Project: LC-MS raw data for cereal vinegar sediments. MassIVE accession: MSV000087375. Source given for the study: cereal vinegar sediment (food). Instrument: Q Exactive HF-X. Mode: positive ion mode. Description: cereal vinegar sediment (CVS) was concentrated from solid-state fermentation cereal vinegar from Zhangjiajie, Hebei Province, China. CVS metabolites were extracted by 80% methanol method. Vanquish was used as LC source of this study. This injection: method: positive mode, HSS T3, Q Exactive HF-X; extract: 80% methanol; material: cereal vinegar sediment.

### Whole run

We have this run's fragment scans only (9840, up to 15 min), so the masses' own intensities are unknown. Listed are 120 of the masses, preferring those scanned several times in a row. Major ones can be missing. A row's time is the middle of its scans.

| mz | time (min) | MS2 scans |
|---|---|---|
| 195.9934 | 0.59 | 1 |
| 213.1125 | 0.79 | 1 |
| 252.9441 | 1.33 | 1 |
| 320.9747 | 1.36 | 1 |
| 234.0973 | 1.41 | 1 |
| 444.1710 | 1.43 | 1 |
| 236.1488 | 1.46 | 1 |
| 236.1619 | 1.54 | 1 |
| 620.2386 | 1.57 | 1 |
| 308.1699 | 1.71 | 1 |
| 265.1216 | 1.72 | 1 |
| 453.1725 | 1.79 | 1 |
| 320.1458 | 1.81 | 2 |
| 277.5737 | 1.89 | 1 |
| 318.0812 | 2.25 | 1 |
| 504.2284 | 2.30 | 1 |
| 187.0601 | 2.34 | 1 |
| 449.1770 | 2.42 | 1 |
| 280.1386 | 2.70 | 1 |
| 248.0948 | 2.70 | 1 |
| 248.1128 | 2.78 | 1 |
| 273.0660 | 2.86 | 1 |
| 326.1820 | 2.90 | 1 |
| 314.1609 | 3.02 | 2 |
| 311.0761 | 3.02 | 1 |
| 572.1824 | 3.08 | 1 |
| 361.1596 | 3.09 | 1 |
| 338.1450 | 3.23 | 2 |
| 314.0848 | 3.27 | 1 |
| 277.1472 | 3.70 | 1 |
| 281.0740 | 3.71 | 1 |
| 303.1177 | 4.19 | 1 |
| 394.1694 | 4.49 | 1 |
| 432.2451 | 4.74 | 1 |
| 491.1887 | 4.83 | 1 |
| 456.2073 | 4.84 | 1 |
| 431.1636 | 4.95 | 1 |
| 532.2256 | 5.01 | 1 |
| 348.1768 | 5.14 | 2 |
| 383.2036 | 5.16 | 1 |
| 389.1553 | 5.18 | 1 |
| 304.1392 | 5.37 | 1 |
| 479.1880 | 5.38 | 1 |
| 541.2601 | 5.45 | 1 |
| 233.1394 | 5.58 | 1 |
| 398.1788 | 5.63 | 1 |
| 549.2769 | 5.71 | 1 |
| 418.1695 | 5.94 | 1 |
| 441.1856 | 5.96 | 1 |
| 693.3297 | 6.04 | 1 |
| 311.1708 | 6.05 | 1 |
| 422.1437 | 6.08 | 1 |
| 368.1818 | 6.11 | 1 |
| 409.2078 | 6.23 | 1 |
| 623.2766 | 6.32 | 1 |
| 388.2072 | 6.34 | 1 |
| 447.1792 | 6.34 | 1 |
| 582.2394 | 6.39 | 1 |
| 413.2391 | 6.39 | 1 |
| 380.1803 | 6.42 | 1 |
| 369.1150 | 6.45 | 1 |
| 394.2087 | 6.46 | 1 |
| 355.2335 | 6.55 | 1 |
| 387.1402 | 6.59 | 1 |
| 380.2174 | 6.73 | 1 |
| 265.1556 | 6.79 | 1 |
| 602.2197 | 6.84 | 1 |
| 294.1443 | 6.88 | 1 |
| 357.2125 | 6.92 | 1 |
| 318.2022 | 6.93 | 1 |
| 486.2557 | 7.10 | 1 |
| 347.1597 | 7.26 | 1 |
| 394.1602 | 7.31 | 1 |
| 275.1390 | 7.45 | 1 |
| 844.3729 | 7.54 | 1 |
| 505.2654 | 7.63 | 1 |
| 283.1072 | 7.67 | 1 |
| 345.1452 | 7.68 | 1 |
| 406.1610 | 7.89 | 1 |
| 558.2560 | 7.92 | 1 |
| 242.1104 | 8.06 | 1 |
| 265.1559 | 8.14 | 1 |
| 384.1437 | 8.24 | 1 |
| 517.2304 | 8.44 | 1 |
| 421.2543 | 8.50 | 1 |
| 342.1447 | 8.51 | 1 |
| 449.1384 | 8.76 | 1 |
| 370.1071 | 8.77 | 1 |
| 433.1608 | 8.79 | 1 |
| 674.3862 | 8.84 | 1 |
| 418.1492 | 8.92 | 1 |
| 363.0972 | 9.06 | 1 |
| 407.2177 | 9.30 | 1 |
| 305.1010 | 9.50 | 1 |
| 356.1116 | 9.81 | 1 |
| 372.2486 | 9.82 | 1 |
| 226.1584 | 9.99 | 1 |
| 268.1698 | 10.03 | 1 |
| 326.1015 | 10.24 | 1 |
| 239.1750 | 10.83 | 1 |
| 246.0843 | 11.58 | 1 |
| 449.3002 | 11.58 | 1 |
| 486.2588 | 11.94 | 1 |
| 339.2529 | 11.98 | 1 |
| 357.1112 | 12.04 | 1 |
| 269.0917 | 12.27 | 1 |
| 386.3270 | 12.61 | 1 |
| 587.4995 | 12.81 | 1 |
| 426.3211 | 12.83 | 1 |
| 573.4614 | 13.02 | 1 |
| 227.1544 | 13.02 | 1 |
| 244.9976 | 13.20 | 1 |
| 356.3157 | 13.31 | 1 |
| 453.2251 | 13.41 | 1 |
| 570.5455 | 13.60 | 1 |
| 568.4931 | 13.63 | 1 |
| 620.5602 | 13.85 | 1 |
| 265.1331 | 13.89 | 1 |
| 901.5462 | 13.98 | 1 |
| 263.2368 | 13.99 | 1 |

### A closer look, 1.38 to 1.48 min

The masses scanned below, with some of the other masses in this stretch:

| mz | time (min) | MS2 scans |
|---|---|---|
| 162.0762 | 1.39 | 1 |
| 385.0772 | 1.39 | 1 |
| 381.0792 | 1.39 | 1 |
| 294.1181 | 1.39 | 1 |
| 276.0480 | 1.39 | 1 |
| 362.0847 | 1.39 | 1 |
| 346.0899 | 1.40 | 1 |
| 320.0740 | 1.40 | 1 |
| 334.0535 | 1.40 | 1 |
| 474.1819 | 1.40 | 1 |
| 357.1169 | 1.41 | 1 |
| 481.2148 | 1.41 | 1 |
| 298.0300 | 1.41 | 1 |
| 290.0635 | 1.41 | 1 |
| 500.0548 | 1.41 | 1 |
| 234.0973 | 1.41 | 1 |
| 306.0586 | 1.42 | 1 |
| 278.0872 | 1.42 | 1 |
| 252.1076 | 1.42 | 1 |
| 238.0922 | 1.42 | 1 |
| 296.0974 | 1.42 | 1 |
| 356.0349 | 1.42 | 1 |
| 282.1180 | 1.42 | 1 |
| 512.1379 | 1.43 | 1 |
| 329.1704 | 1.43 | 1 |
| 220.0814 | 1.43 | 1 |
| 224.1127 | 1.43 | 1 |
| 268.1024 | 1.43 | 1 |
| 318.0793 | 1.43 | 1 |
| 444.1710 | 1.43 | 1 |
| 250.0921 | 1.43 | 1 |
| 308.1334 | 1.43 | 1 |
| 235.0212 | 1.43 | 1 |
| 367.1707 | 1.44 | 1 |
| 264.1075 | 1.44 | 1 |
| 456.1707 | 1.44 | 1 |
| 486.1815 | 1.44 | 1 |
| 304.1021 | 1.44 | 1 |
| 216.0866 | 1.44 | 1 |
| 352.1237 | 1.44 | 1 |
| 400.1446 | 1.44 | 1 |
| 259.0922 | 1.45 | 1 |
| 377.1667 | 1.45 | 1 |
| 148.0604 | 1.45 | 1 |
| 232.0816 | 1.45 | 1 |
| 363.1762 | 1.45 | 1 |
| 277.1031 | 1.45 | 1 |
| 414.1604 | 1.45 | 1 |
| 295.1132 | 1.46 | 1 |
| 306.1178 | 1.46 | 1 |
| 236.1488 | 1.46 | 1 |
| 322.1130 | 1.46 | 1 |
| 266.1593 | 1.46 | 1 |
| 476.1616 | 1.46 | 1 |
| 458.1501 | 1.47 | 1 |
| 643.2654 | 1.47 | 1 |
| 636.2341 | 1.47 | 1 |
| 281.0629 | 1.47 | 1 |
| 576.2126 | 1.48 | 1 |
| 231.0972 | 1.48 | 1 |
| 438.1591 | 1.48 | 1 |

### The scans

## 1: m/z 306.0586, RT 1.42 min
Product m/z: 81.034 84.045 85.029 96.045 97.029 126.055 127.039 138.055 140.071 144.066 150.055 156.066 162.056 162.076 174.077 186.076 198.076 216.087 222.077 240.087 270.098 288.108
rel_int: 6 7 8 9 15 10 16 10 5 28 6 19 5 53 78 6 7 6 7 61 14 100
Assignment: C9H17KNO8+; most likely C9H17NO8 as [M+K]+. No structure assigned. This ion alone may not settle the call. Confidence 0.90.
Fragment ions: 216.087 = C9H14NO5+ | 198.076 = C9H12NO4+ | 186.076 = C8H12NO4+ | 174.077 = C7H12NO4+ | 162.076 = C6H12NO4+ | 162.056 = C9H8NO2+ | 156.066 = C7H10NO3+ | 150.055 = C8H8NO2+ | 144.066 = C6H10NO3+ | 140.071 = C7H10NO2+ | 138.055 = C7H8NO2+ | 127.039 = C6H7O3+ | 126.055 = C6H8NO2+ | 97.029 = C5H5O2+ | 96.045 = C5H6NO+ | 85.029 = C4H5O2+ | 84.045 = C4H6NO+ | 81.034 = C5H5O+

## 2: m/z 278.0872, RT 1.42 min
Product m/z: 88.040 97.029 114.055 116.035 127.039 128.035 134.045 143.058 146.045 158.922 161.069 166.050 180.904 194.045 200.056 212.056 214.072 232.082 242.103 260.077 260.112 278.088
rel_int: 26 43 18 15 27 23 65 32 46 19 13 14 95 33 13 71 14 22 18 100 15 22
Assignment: Composition C10H16NO8+; not identified further. Confidence 0.98. Likely class: Carboxylic acids and derivatives.
Possible structures for C10H17NO9 [M+H-H2O]+ (probability): O=C(O)CC(NCC(=O)C(O)C(O)C(O)CO)C(=O)O 45% | O=C(O)CC(NCC1(O)OC(CO)C(O)C1O)C(=O)O 10% | O=CC(NC(CC(=O)O)C(=O)O)C(O)C(O)C(O)CO 8% | something else 37%
Fragment ions: 278.088 = C10H16NO8+ precursor | 260.077 = C10H14NO7+ (H2O lost) | 232.082 = C9H14NO6+ (CH2O2 lost) | 214.072 = C9H12NO5+ (CH2O2 + H2O lost) | 212.056 = C9H10NO5+ | 200.056 = C8H10NO5+ (C2H6O3 lost) | 194.045 = C9H8NO4+ | 166.050 = C8H8NO3+ | 146.045 = C5H8NO4+ | 134.045 = C4H8NO4+ | 128.035 = C5H6NO3+ | 127.039 = C6H7O3+ | 116.035 = C4H6NO3+ | 114.055 = C5H8NO2+ | 97.029 = C5H5O2+ | 88.040 = C3H6NO2+

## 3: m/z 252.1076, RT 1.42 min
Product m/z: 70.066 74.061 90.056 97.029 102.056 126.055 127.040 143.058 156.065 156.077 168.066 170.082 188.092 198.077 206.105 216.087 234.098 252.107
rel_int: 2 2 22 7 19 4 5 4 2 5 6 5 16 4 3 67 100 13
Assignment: C9H18NO7+; most likely C9H17NO7 as [M+H]+. No structure assigned. Confidence 0.99.
Possible structures for C9H17NO7 [M+H]+ (probability): N-(1-Deoxy-1-fructosyl)alanine, CC(NCC1(O)OC(CO)C(O)C1O)C(=O)O 21% | N-(1-deoxy-fructopyranos-1-yl)-alanine betaine, CC(NCC1(O)OCC(O)C(O)C1O)C(=O)O 16% | CC(NC(C=O)C(O)C(O)C(O)CO)C(=O)O 14% | CC(NCC(=O)C(O)C(O)C(O)CO)C(=O)O 4% | something else 45%
Fragment ions: 252.107 = C9H18NO7+ precursor | 234.098 = C9H16NO6+ (H2O lost) | 216.087 = C9H14NO5+ (2 H2O lost) | 198.077 = C9H12NO4+ (3 H2O lost) | 188.092 = C8H14NO4+ (CH2O2 + H2O lost) | 170.082 = C8H12NO3+ | 168.066 = C8H10NO3+ | 127.040 = C6H7O3+ | 126.055 = C6H8NO2+ | 102.056 = C4H8NO2+ | 97.029 = C5H5O2+ | 90.056 = C3H8NO2+

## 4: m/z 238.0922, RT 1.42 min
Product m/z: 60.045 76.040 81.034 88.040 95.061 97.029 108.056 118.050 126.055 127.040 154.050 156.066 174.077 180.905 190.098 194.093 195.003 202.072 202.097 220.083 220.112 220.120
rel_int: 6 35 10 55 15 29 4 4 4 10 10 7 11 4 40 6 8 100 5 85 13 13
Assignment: C8H16NO7+; most likely C8H15NO7 as [M+H]+. No structure assigned. Confidence 0.95.
Fragment ions: 220.083 = C8H14NO6+ (H2O lost) | 202.072 = C8H12NO5+ (2 H2O lost) | 174.077 = C7H12NO4+ (CH2O2 + H2O lost) | 156.066 = C7H10NO3+ | 154.050 = C7H8NO3+ | 127.040 = C6H7O3+ | 118.050 = C4H8NO3+ | 97.029 = C5H5O2+ | 88.040 = C3H6NO2+ | 81.034 = C5H5O+ | 76.040 = C2H6NO2+ | 60.045 = C2H6NO+

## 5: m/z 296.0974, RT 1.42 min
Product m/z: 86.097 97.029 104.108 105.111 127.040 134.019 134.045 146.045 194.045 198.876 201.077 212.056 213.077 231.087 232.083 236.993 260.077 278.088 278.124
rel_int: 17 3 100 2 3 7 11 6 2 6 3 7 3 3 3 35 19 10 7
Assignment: C10H18NO9+; most likely C10H17NO9 as [M+H]+. No structure assigned. Confidence 0.99.
Fragment ions: 278.088 = C10H16NO8+ (H2O lost) | 260.077 = C10H14NO7+ (2 H2O lost) | 212.056 = C9H10NO5+ | 146.045 = C5H8NO4+ | 134.045 = C4H8NO4+ | 104.108 = C5H14NO+ | 86.097 = C5H12N+

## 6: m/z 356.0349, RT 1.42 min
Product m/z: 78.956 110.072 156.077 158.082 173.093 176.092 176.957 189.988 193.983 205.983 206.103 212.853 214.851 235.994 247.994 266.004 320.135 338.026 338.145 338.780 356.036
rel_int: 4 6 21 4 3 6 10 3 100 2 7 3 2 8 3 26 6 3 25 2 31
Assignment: Candidate ion formulas, none certain: C15H15ClNO5S+ 0.09. Losses from the precursor: C6H10O5 to 193.983. Low-mass fragments fit 110.072 C5H8N3+.

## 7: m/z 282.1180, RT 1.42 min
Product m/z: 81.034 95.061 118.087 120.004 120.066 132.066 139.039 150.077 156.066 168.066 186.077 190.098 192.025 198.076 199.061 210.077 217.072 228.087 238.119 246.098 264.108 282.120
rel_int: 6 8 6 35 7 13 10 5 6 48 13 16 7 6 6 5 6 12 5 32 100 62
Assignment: C10H20NO8+; most likely C10H19NO8 as [M+H]+. No structure assigned. Confidence 1.00.
Fragment ions: 282.120 = C10H20NO8+ precursor | 264.108 = C10H18NO7+ (H2O lost) | 246.098 = C10H16NO6+ (2 H2O lost) | 228.087 = C10H14NO5+ (3 H2O lost) | 217.072 = C9H13O6+ | 210.077 = C10H12NO4+ | 199.061 = C9H11O5+ | 198.076 = C9H12NO4+ | 186.077 = C8H12NO4+ | 168.066 = C8H10NO3+ | 156.066 = C7H10NO3+ | 150.077 = C5H12NO4+ | 139.039 = C7H7O3+ | 132.066 = C5H10NO3+ | 120.066 = C4H10NO3+ | 118.087 = C5H12NO2+ | 81.034 = C5H5O+

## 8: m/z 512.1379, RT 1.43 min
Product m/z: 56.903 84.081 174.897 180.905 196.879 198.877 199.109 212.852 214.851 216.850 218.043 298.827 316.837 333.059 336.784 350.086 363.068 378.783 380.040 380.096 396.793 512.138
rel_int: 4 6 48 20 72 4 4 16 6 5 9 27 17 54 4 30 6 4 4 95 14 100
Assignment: Best ion formula, uncertain: C17H31KNO14+. This ion alone may not settle the call.

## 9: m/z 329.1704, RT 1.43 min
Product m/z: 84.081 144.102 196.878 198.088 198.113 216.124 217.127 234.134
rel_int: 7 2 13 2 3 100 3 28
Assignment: Candidate ion formulas, none certain: C15H25N2O6+ 0.76. If right, neutral C15H24N2O6, [M+H]+. Under C15H25N2O6+: peaks explained: 234.134 C10H20NO5+, 216.124 C10H18NO4+, 84.081 C5H10N+.

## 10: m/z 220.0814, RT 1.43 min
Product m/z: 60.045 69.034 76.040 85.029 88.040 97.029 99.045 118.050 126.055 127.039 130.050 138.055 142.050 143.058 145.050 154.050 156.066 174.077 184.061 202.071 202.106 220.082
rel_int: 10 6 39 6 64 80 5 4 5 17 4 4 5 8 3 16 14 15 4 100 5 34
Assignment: Elutes with scan 4, and together they fit one molecule, C8H15NO7, as [M+H]+ there and [M+H-H2O]+ here. The ion is then C8H14NO6+.
Fragment ions: 220.082 = C8H14NO6+ precursor | 202.071 = C8H12NO5+ (H2O lost) | 174.077 = C7H12NO4+ (CH2O2 lost) | 156.066 = C7H10NO3+ (CH2O2 + H2O lost) | 154.050 = C7H8NO3+ | 142.050 = C6H8NO3+ (C2H6O3 lost) | 138.055 = C7H8NO2+ | 127.039 = C6H7O3+ (C2H7NO3 lost) | 126.055 = C6H8NO2+ (C2H6O4 lost) | 118.050 = C4H8NO3+ | 99.045 = C5H7O2+ | 97.029 = C5H5O2+ | 88.040 = C3H6NO2+ | 85.029 = C4H5O2+ | 76.040 = C2H6NO2+ | 69.034 = C4H5O+ | 60.045 = C2H6NO+

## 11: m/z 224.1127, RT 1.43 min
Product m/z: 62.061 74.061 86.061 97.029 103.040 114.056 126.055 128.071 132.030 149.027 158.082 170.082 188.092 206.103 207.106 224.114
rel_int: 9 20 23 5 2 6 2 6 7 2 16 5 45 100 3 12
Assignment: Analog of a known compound (CC(NC(C=O)C(O)C(O)C(O)CO)C(O)O); mass difference -30.0106, -CH2O. Formula C8H17NO6, [M+H]+. The formula is firmer than the structure.
Fragment ions: 224.114 = C8H18NO6+ precursor | 206.103 = C8H16NO5+ (H2O lost) | 188.092 = C8H14NO4+ (2 H2O lost) | 170.082 = C8H12NO3+ (3 H2O lost) | 158.082 = C7H12NO3+ | 128.071 = C6H10NO2+ | 126.055 = C6H8NO2+ | 103.040 = C4H7O3+ | 97.029 = C5H5O2+ | 86.061 = C4H8NO+ | 74.061 = C3H8NO+ | 62.061 = C2H8NO+

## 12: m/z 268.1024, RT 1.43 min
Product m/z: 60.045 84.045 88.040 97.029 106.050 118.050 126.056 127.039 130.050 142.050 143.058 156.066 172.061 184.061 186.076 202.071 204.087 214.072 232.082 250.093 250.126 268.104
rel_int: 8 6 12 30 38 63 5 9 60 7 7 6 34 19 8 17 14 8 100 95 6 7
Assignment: Elutes with scan 1, and together they fit one molecule, C9H17NO8, as [M+K]+ there and [M+H]+ here. So this ion is probably C9H18NO8+.
Possible structures for C9H17NO8 [M+H]+ (probability): N-(1-Deoxy-1-fructosyl)serine, O=C(O)C(CO)NCC1(O)OC(CO)C(O)C1O 11% | something else 89%
Fragment ions: 268.104 = C9H18NO8+ precursor | 250.093 = C9H16NO7+ (H2O lost) | 232.082 = C9H14NO6+ (2 H2O lost) | 214.072 = C9H12NO5+ (3 H2O lost) | 204.087 = C8H14NO5+ (CH2O2 + H2O lost) | 202.071 = C8H12NO5+ | 186.076 = C8H12NO4+ | 184.061 = C8H10NO4+ | 172.061 = C7H10NO4+ | 156.066 = C7H10NO3+ | 142.050 = C6H8NO3+ | 130.050 = C5H8NO3+ | 127.039 = C6H7O3+ | 126.056 = C6H8NO2+ | 118.050 = C4H8NO3+ | 106.050 = C3H8NO3+ | 97.029 = C5H5O2+ | 88.040 = C3H6NO2+ | 84.045 = C4H6NO+ | 60.045 = C2H6NO+

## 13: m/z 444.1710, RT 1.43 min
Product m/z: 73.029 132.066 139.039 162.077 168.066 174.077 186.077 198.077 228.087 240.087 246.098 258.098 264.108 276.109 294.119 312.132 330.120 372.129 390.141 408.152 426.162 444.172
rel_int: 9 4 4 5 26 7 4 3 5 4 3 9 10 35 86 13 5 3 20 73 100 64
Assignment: C16H30NO13+; most likely C16H29NO13 as [M+H]+. No structure assigned. Confidence 0.97. Likely class: Organooxygen compounds.
Fragment ions: 444.172 = C16H30NO13+ precursor | 426.162 = C16H28NO12+ (H2O lost) | 408.152 = C16H26NO11+ (2 H2O lost) | 390.141 = C16H24NO10+ (3 H2O lost) | 330.120 = C14H20NO8+ | 294.119 = C11H20NO8+ | 276.109 = C11H18NO7+ | 264.108 = C10H18NO7+ | 240.087 = C11H14NO5+ | 228.087 = C10H14NO5+ | 186.077 = C8H12NO4+ | 174.077 = C7H12NO4+ | 168.066 = C8H10NO3+ | 162.077 = C6H12NO4+ | 139.039 = C7H7O3+ | 73.029 = C3H5O2+

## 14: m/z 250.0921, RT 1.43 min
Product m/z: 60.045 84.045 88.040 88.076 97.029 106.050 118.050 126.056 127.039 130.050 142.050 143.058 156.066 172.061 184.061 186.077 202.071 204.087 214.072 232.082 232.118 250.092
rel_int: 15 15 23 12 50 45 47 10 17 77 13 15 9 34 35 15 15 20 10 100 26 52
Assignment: Composition C9H16NO7+; not identified further. Confidence 1.00.
Possible structures for C9H17NO8 [M+H-H2O]+ (probability): N-(1-Deoxy-1-fructosyl)serine, O=C(O)C(CO)NCC1(O)OC(CO)C(O)C1O 6% | O=C(O)C(CO)NCC(=O)C(O)C(O)C(O)CO 5% | O=C(O)C(CO)NCC1(O)OCC(O)C(O)C1O 5% | O=CC(NC(CO)C(=O)O)C(O)C(O)C(O)CO (in silico) 3% | something else 81%
Fragment ions: 250.092 = C9H16NO7+ precursor | 232.082 = C9H14NO6+ (H2O lost) | 214.072 = C9H12NO5+ (2 H2O lost) | 204.087 = C8H14NO5+ (CH2O2 lost) | 202.071 = C8H12NO5+ (CH4O2 lost) | 186.077 = C8H12NO4+ (CH2O2 + H2O lost) | 184.061 = C8H10NO4+ | 172.061 = C7H10NO4+ (C2H6O3 lost) | 156.066 = C7H10NO3+ (C2H6O4 lost) | 142.050 = C6H8NO3+ | 130.050 = C5H8NO3+ | 127.039 = C6H7O3+ | 126.056 = C6H8NO2+ | 118.050 = C4H8NO3+ | 106.050 = C3H8NO3+ | 97.029 = C5H5O2+ | 88.076 = C4H10NO+ | 88.040 = C3H6NO2+ | 84.045 = C4H6NO+ | 60.045 = C2H6NO+

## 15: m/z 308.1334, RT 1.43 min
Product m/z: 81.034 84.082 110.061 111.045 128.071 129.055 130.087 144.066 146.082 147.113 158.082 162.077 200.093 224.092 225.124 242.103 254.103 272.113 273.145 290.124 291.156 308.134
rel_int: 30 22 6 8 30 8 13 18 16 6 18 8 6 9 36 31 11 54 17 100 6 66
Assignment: Composition C12H22NO8+; not identified further. Confidence 1.00.
Fragment ions: 308.134 = C12H22NO8+ precursor | 290.124 = C12H20NO7+ (H2O lost) | 272.113 = C12H18NO6+ (2 H2O lost) | 254.103 = C12H16NO5+ (3 H2O lost) | 242.103 = C11H16NO5+ | 224.092 = C11H14NO4+ | 200.093 = C9H14NO4+ | 162.077 = C6H12NO4+ | 158.082 = C7H12NO3+ | 146.082 = C6H12NO3+ | 144.066 = C6H10NO3+ | 130.087 = C6H12NO2+ | 129.055 = C6H9O3+ | 128.071 = C6H10NO2+ | 111.045 = C6H7O2+ | 110.061 = C6H8NO+ | 84.082 = C5H10N+ | 81.034 = C5H5O+

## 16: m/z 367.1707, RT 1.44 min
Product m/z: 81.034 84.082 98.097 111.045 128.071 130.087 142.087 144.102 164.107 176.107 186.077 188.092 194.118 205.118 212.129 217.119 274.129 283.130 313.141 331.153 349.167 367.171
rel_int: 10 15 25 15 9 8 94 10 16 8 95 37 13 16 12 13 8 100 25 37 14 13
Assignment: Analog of fructosyl-lysine (NC(CCCCNCC(=O)C(O)C(O)C(O)CO)C(=O)O); mass difference +58.0055, +C2H2O2. Ion C14H27N2O9+, neutral C14H26N2O9. Treat the relationship as a lead only.
Fragment ions: 367.171 = C14H27N2O9+ precursor | 313.141 = C14H21N2O6+ (3 H2O lost) | 283.130 = C13H19N2O5+ | 212.129 = C11H18NO3+ | 205.118 = C8H17N2O4+ | 194.118 = C11H16NO2+ | 188.092 = C8H14NO4+ | 186.077 = C8H12NO4+ | 176.107 = C11H14NO+ | 164.107 = C10H14NO+ | 144.102 = C7H14NO2+ | 142.087 = C7H12NO2+ | 130.087 = C6H12NO2+ | 128.071 = C6H10NO2+ | 111.045 = C6H7O2+ | 98.097 = C6H12N+ | 84.082 = C5H10N+ | 81.034 = C5H5O+

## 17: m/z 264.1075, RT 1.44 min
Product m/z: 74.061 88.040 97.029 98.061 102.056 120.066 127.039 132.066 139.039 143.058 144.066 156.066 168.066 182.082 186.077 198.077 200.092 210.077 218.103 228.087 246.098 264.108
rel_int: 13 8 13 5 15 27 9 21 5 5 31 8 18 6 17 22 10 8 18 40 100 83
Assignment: Composition C10H18NO7+; not identified further. Confidence 1.00.
Fragment ions: 264.108 = C10H18NO7+ precursor | 246.098 = C10H16NO6+ (H2O lost) | 228.087 = C10H14NO5+ (2 H2O lost) | 218.103 = C9H16NO5+ (CH2O2 lost) | 210.077 = C10H12NO4+ (3 H2O lost) | 200.092 = C9H14NO4+ (CH2O2 + H2O lost) | 198.077 = C9H12NO4+ | 186.077 = C8H12NO4+ (C2H6O3 lost) | 182.082 = C9H12NO3+ | 168.066 = C8H10NO3+ | 156.066 = C7H10NO3+ | 144.066 = C6H10NO3+ | 139.039 = C7H7O3+ | 132.066 = C5H10NO3+ | 127.039 = C6H7O3+ | 120.066 = C4H10NO3+ | 102.056 = C4H8NO2+ | 98.061 = C5H8NO+ | 97.029 = C5H5O2+ | 88.040 = C3H6NO2+ | 74.061 = C3H8NO+

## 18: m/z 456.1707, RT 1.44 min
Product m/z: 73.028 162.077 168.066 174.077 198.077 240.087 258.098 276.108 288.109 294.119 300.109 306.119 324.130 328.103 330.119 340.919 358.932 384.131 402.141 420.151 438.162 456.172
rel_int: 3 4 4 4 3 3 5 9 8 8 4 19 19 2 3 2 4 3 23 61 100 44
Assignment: C17H30NO13+; most likely C17H29NO13 as [M+H]+. No structure assigned. Confidence 0.80.
Fragment ions: 456.172 = C17H30NO13+ precursor | 438.162 = C17H28NO12+ (H2O lost) | 420.151 = C17H26NO11+ (2 H2O lost) | 402.141 = C17H24NO10+ (3 H2O lost) | 324.130 = C12H22NO9+ | 306.119 = C12H20NO8+ | 294.119 = C11H20NO8+ | 288.109 = C12H18NO7+ | 276.108 = C11H18NO7+ | 258.098 = C11H16NO6+ | 174.077 = C7H12NO4+

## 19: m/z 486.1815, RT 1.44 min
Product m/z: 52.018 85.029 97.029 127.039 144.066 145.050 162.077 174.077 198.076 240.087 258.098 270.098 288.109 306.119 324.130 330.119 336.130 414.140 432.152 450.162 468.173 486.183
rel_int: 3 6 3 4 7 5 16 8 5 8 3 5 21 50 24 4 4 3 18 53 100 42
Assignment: Composition C18H32NO14+; not identified further. Confidence 0.99.
Fragment ions: 486.183 = C18H32NO14+ precursor | 468.173 = C18H30NO13+ (H2O lost) | 450.162 = C18H28NO12+ (2 H2O lost) | 432.152 = C18H26NO11+ (3 H2O lost) | 324.130 = C12H22NO9+ | 306.119 = C12H20NO8+ | 288.109 = C12H18NO7+ | 240.087 = C11H14NO5+ | 198.076 = C9H12NO4+ | 174.077 = C7H12NO4+ | 162.077 = C6H12NO4+ | 145.050 = C6H9O4+ | 144.066 = C6H10NO3+ | 127.039 = C6H7O3+ | 85.029 = C4H5O2+

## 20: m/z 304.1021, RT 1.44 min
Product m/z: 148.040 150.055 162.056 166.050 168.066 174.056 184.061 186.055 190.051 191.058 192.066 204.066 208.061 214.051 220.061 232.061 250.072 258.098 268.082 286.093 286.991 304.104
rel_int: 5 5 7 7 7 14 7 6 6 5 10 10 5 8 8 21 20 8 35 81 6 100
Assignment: Composition C12H18NO8+; not identified further. Confidence 1.00.
Fragment ions: 304.104 = C12H18NO8+ precursor | 286.093 = C12H16NO7+ (H2O lost) | 268.082 = C12H14NO6+ (2 H2O lost) | 258.098 = C11H16NO6+ (CH2O2 lost) | 250.072 = C12H12NO5+ (3 H2O lost) | 232.061 = C12H10NO4+ | 220.061 = C11H10NO4+ | 214.051 = C12H8NO3+ | 208.061 = C10H10NO4+ | 204.066 = C11H10NO3+ | 192.066 = C10H10NO3+ | 190.051 = C10H8NO3+ | 186.055 = C11H8NO2+ | 184.061 = C8H10NO4+ | 174.056 = C10H8NO2+ | 168.066 = C8H10NO3+ | 166.050 = C8H8NO3+ | 162.056 = C9H8NO2+ | 150.055 = C8H8NO2+ | 148.040 = C8H6NO2+

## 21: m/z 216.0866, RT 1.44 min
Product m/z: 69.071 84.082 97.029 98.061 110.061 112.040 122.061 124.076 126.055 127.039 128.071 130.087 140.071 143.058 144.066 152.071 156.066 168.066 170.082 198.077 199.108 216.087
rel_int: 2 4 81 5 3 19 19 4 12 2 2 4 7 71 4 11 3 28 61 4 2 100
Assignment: Appears at about the same time as scan 3, and the two masses fit one molecule, C9H17NO7, as [M+H]+ there and [M+H-2H2O]+ here. The ion is then C9H14NO5+.
Fragment ions: 216.087 = C9H14NO5+ precursor | 198.077 = C9H12NO4+ (H2O lost) | 170.082 = C8H12NO3+ (CH2O2 lost) | 168.066 = C8H10NO3+ (CH4O2 lost) | 152.071 = C8H10NO2+ (CH2O2 + H2O lost) | 144.066 = C6H10NO3+ (C3H4O2 lost) | 140.071 = C7H10NO2+ (C2H4O3 lost) | 130.087 = C6H12NO2+ (C3H2O3 lost) | 126.055 = C6H8NO2+ (C3H6O3 lost) | 124.076 = C7H10NO+ (C2H4O4 lost) | 122.061 = C7H8NO+ (C2H6O4 lost) | 112.040 = C5H6NO2+ | 98.061 = C5H8NO+ | 97.029 = C5H5O2+ | 84.082 = C5H10N+

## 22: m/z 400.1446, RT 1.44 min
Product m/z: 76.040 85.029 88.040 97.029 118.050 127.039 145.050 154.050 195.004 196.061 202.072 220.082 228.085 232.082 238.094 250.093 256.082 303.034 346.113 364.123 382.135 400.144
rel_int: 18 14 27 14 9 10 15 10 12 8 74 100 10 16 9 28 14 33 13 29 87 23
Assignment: C14H26NO12+; most likely C14H25NO12 as [M+H]+. No structure assigned. Confidence 0.98.
Fragment ions: 400.144 = C14H26NO12+ precursor | 256.082 = C11H14NO6+ | 250.093 = C9H16NO7+ | 238.094 = C8H16NO7+ | 232.082 = C9H14NO6+ | 220.082 = C8H14NO6+ | 202.072 = C8H12NO5+ | 196.061 = C9H10NO4+ | 154.050 = C7H8NO3+ | 145.050 = C6H9O4+ | 127.039 = C6H7O3+ | 118.050 = C4H8NO3+ | 97.029 = C5H5O2+ | 88.040 = C3H6NO2+ | 85.029 = C4H5O2+ | 76.040 = C2H6NO2+

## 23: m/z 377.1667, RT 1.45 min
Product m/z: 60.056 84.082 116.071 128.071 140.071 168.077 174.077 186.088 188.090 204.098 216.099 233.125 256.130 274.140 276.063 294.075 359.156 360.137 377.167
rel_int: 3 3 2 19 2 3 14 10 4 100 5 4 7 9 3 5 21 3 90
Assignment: C14H25N4O8+; most likely C14H24N4O8 as [M+H]+. No structure assigned. Confidence 0.91.
Fragment ions: 377.167 = C14H25N4O8+ precursor | 274.140 = C11H20N3O5+ | 256.130 = C11H18N3O4+ | 233.125 = C8H17N4O4+ | 216.099 = C8H14N3O4+ | 204.098 = C7H14N3O4+ | 186.088 = C7H12N3O3+ | 174.077 = C7H12NO4+ | 128.071 = C6H10NO2+

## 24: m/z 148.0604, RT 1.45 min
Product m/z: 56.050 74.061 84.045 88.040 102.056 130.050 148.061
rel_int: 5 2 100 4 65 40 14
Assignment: Putatively glutamic acid (C5H9NO4, [M+H]+): NC(CCC(=O)O)C(=O)O.
Fragment ions: 148.061 = C5H10NO4+ precursor | 130.050 = C5H8NO3+ (H2O lost) | 102.056 = C4H8NO2+ (CH2O2 lost) | 84.045 = C4H6NO+ (CH2O2 + H2O lost) | 56.050 = C3H6N+ (C2H4O4 lost)

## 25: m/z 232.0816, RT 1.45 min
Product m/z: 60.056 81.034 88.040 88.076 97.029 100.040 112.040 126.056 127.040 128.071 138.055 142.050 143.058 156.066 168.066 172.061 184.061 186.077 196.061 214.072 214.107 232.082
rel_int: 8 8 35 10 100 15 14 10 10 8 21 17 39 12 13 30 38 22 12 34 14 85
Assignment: Composition C9H14NO6+; not identified further. Confidence 1.00.
Fragment ions: 232.082 = C9H14NO6+ precursor | 214.072 = C9H12NO5+ (H2O lost) | 196.061 = C9H10NO4+ (2 H2O lost) | 186.077 = C8H12NO4+ (CH2O2 lost) | 184.061 = C8H10NO4+ (CH4O2 lost) | 172.061 = C7H10NO4+ (C2H4O2 lost) | 168.066 = C8H10NO3+ (CH2O2 + H2O lost) | 156.066 = C7H10NO3+ (C2H4O3 lost) | 142.050 = C6H8NO3+ (C3H6O3 lost) | 138.055 = C7H8NO2+ (C2H6O4 lost) | 128.071 = C6H10NO2+ | 127.040 = C6H7O3+ | 126.056 = C6H8NO2+ | 112.040 = C5H6NO2+ | 100.040 = C4H6NO2+ | 97.029 = C5H5O2+ | 88.076 = C4H10NO+ | 88.040 = C3H6NO2+ | 81.034 = C5H5O+

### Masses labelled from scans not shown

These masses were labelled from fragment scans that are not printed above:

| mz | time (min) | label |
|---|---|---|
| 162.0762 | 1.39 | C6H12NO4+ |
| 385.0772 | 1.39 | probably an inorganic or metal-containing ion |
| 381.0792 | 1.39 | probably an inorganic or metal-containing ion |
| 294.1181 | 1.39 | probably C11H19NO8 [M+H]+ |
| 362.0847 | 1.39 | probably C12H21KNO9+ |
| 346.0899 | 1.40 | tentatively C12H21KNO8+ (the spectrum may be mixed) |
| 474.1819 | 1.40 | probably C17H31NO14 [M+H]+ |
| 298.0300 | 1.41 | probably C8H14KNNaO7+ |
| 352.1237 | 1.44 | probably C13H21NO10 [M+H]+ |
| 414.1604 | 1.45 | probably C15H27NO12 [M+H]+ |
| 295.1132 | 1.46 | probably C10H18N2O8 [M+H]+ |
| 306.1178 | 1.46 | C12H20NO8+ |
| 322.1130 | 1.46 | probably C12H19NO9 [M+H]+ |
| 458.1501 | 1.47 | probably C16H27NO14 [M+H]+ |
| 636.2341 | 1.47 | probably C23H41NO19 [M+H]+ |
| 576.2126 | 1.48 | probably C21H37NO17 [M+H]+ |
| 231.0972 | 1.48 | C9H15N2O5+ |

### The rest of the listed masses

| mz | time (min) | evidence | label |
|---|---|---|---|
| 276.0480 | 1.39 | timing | probably [M+K]+ of the molecule that gives 238.0922 (C8H15NO7) |
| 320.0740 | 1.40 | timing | probably [M+K]+ of the molecule that gives 282.1180 (C10H19NO8) |
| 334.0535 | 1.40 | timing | probably [M+K]+ of the molecule that gives 296.0974 (C10H17NO9) |
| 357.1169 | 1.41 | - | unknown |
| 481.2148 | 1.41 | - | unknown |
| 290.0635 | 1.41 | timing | probably [M+K]+ of the molecule that gives 252.1076 (C9H17NO7) |
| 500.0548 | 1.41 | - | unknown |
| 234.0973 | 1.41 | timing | probably [M+H-H2O]+ of the molecule that gives 252.1076 (C9H17NO7) |
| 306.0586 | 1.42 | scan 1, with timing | probably [M+K]+ of the molecule that gives 268.1024 (C9H17NO8) |
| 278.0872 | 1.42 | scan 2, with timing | probably [M+H-H2O]+ of the molecule that gives 296.0974 (C10H17NO9) |
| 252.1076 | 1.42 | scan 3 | probably C9H17NO7 [M+H]+ |
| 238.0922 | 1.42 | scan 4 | probably C8H15NO7 [M+H]+ |
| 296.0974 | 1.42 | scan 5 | probably C10H17NO9 [M+H]+ |
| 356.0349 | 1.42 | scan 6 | unknown |
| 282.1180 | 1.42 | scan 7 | probably C10H19NO8 [M+H]+ |
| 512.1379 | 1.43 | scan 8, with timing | probably [M+K]+ of the molecule that gives 474.1819 (C17H31NO14) |
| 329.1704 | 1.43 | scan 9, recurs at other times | unknown (perhaps background, or a peak's tail) |
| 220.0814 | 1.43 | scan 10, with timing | probably [M+H-H2O]+ of the molecule that gives 238.0922 (C8H15NO7) |
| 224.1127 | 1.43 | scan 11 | probably C8H17NO6 [M+H]+ |
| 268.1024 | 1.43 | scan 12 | probably C9H17NO8 [M+H]+ |
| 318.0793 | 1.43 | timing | probably [M+Na]+ of the molecule that gives 296.0974 (C10H17NO9) |
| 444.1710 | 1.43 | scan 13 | probably C16H29NO13 [M+H]+ |
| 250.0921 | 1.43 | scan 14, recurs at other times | C9H16NO7+ (perhaps background, or a peak's tail) |
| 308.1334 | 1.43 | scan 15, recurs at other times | C12H22NO8+ (perhaps background, or a peak's tail) |
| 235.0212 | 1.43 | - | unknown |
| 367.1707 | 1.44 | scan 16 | C14H27N2O9+ |
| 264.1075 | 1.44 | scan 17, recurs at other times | C10H18NO7+ (perhaps background, or a peak's tail) |
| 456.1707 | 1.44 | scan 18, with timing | probably [M+H-H2O]+ of the molecule that gives 474.1819 (C17H31NO14) |
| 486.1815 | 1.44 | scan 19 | C18H32NO14+ |
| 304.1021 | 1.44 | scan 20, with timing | probably [M+H-H2O]+ of the molecule that gives 322.1130 (C12H19NO9) |
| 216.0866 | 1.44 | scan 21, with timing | probably [M+H-2H2O]+ of the molecule that gives 252.1076 (C9H17NO7) |
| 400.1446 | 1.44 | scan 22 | probably C14H25NO12 [M+H]+ |
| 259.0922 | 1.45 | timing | probably [M+H-2H2O]+ of the molecule that gives 295.1132 (C10H18N2O8) |
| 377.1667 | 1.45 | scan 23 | probably C14H24N4O8 [M+H]+ |
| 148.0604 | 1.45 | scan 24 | putatively glutamic acid, C5H9NO4 [M+H]+ |
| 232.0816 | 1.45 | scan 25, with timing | probably [M+H-2H2O]+ of the molecule that gives 268.1024 (C9H17NO8) |
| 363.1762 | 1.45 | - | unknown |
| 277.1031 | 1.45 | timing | probably [M+H-H2O]+ of the molecule that gives 295.1132 (C10H18N2O8) |
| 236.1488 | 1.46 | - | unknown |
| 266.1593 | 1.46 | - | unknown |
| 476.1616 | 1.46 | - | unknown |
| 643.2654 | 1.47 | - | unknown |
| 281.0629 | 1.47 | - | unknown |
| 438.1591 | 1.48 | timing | probably [M+H-2H2O]+ of the molecule that gives 474.1819 (C17H31NO14) |

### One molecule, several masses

- At 1.40 min, 4 masses probably come from one molecule, C17H31NO14: 474.1819 [M+H]+, 512.1379 [M+K]+, 456.1707 [M+H-H2O]+ and 438.1591 [M+H-2H2O]+.
- At 1.42 min, 4 masses probably come from one molecule, C9H17NO7: 252.1076 [M+H]+, 290.0635 [M+K]+, 234.0973 [M+H-H2O]+ and 216.0866 [M+H-2H2O]+.
- At 1.42 min, 3 masses probably come from one molecule, C8H15NO7: 238.0922 [M+H]+, 276.0480 [M+K]+ and 220.0814 [M+H-H2O]+.
- At 1.42 min, 4 masses probably come from one molecule, C10H17NO9: 296.0974 [M+H]+, 318.0793 [M+Na]+, 334.0535 [M+K]+ and 278.0872 [M+H-H2O]+.
- At 1.42 min, 2 masses probably come from one molecule, C10H19NO8: 282.1180 [M+H]+ and 320.0740 [M+K]+.
- At 1.43 min, 3 masses probably come from one molecule, C9H17NO8: 268.1024 [M+H]+, 306.0586 [M+K]+ and 232.0816 [M+H-2H2O]+.
- At 1.46 min, 3 masses probably come from one molecule, C10H18N2O8: 295.1132 [M+H]+, 277.1031 [M+H-H2O]+ and 259.0922 [M+H-2H2O]+.
- At 1.46 min, 2 masses probably come from one molecule, C12H19NO9: 322.1130 [M+H]+ and 304.1021 [M+H-H2O]+.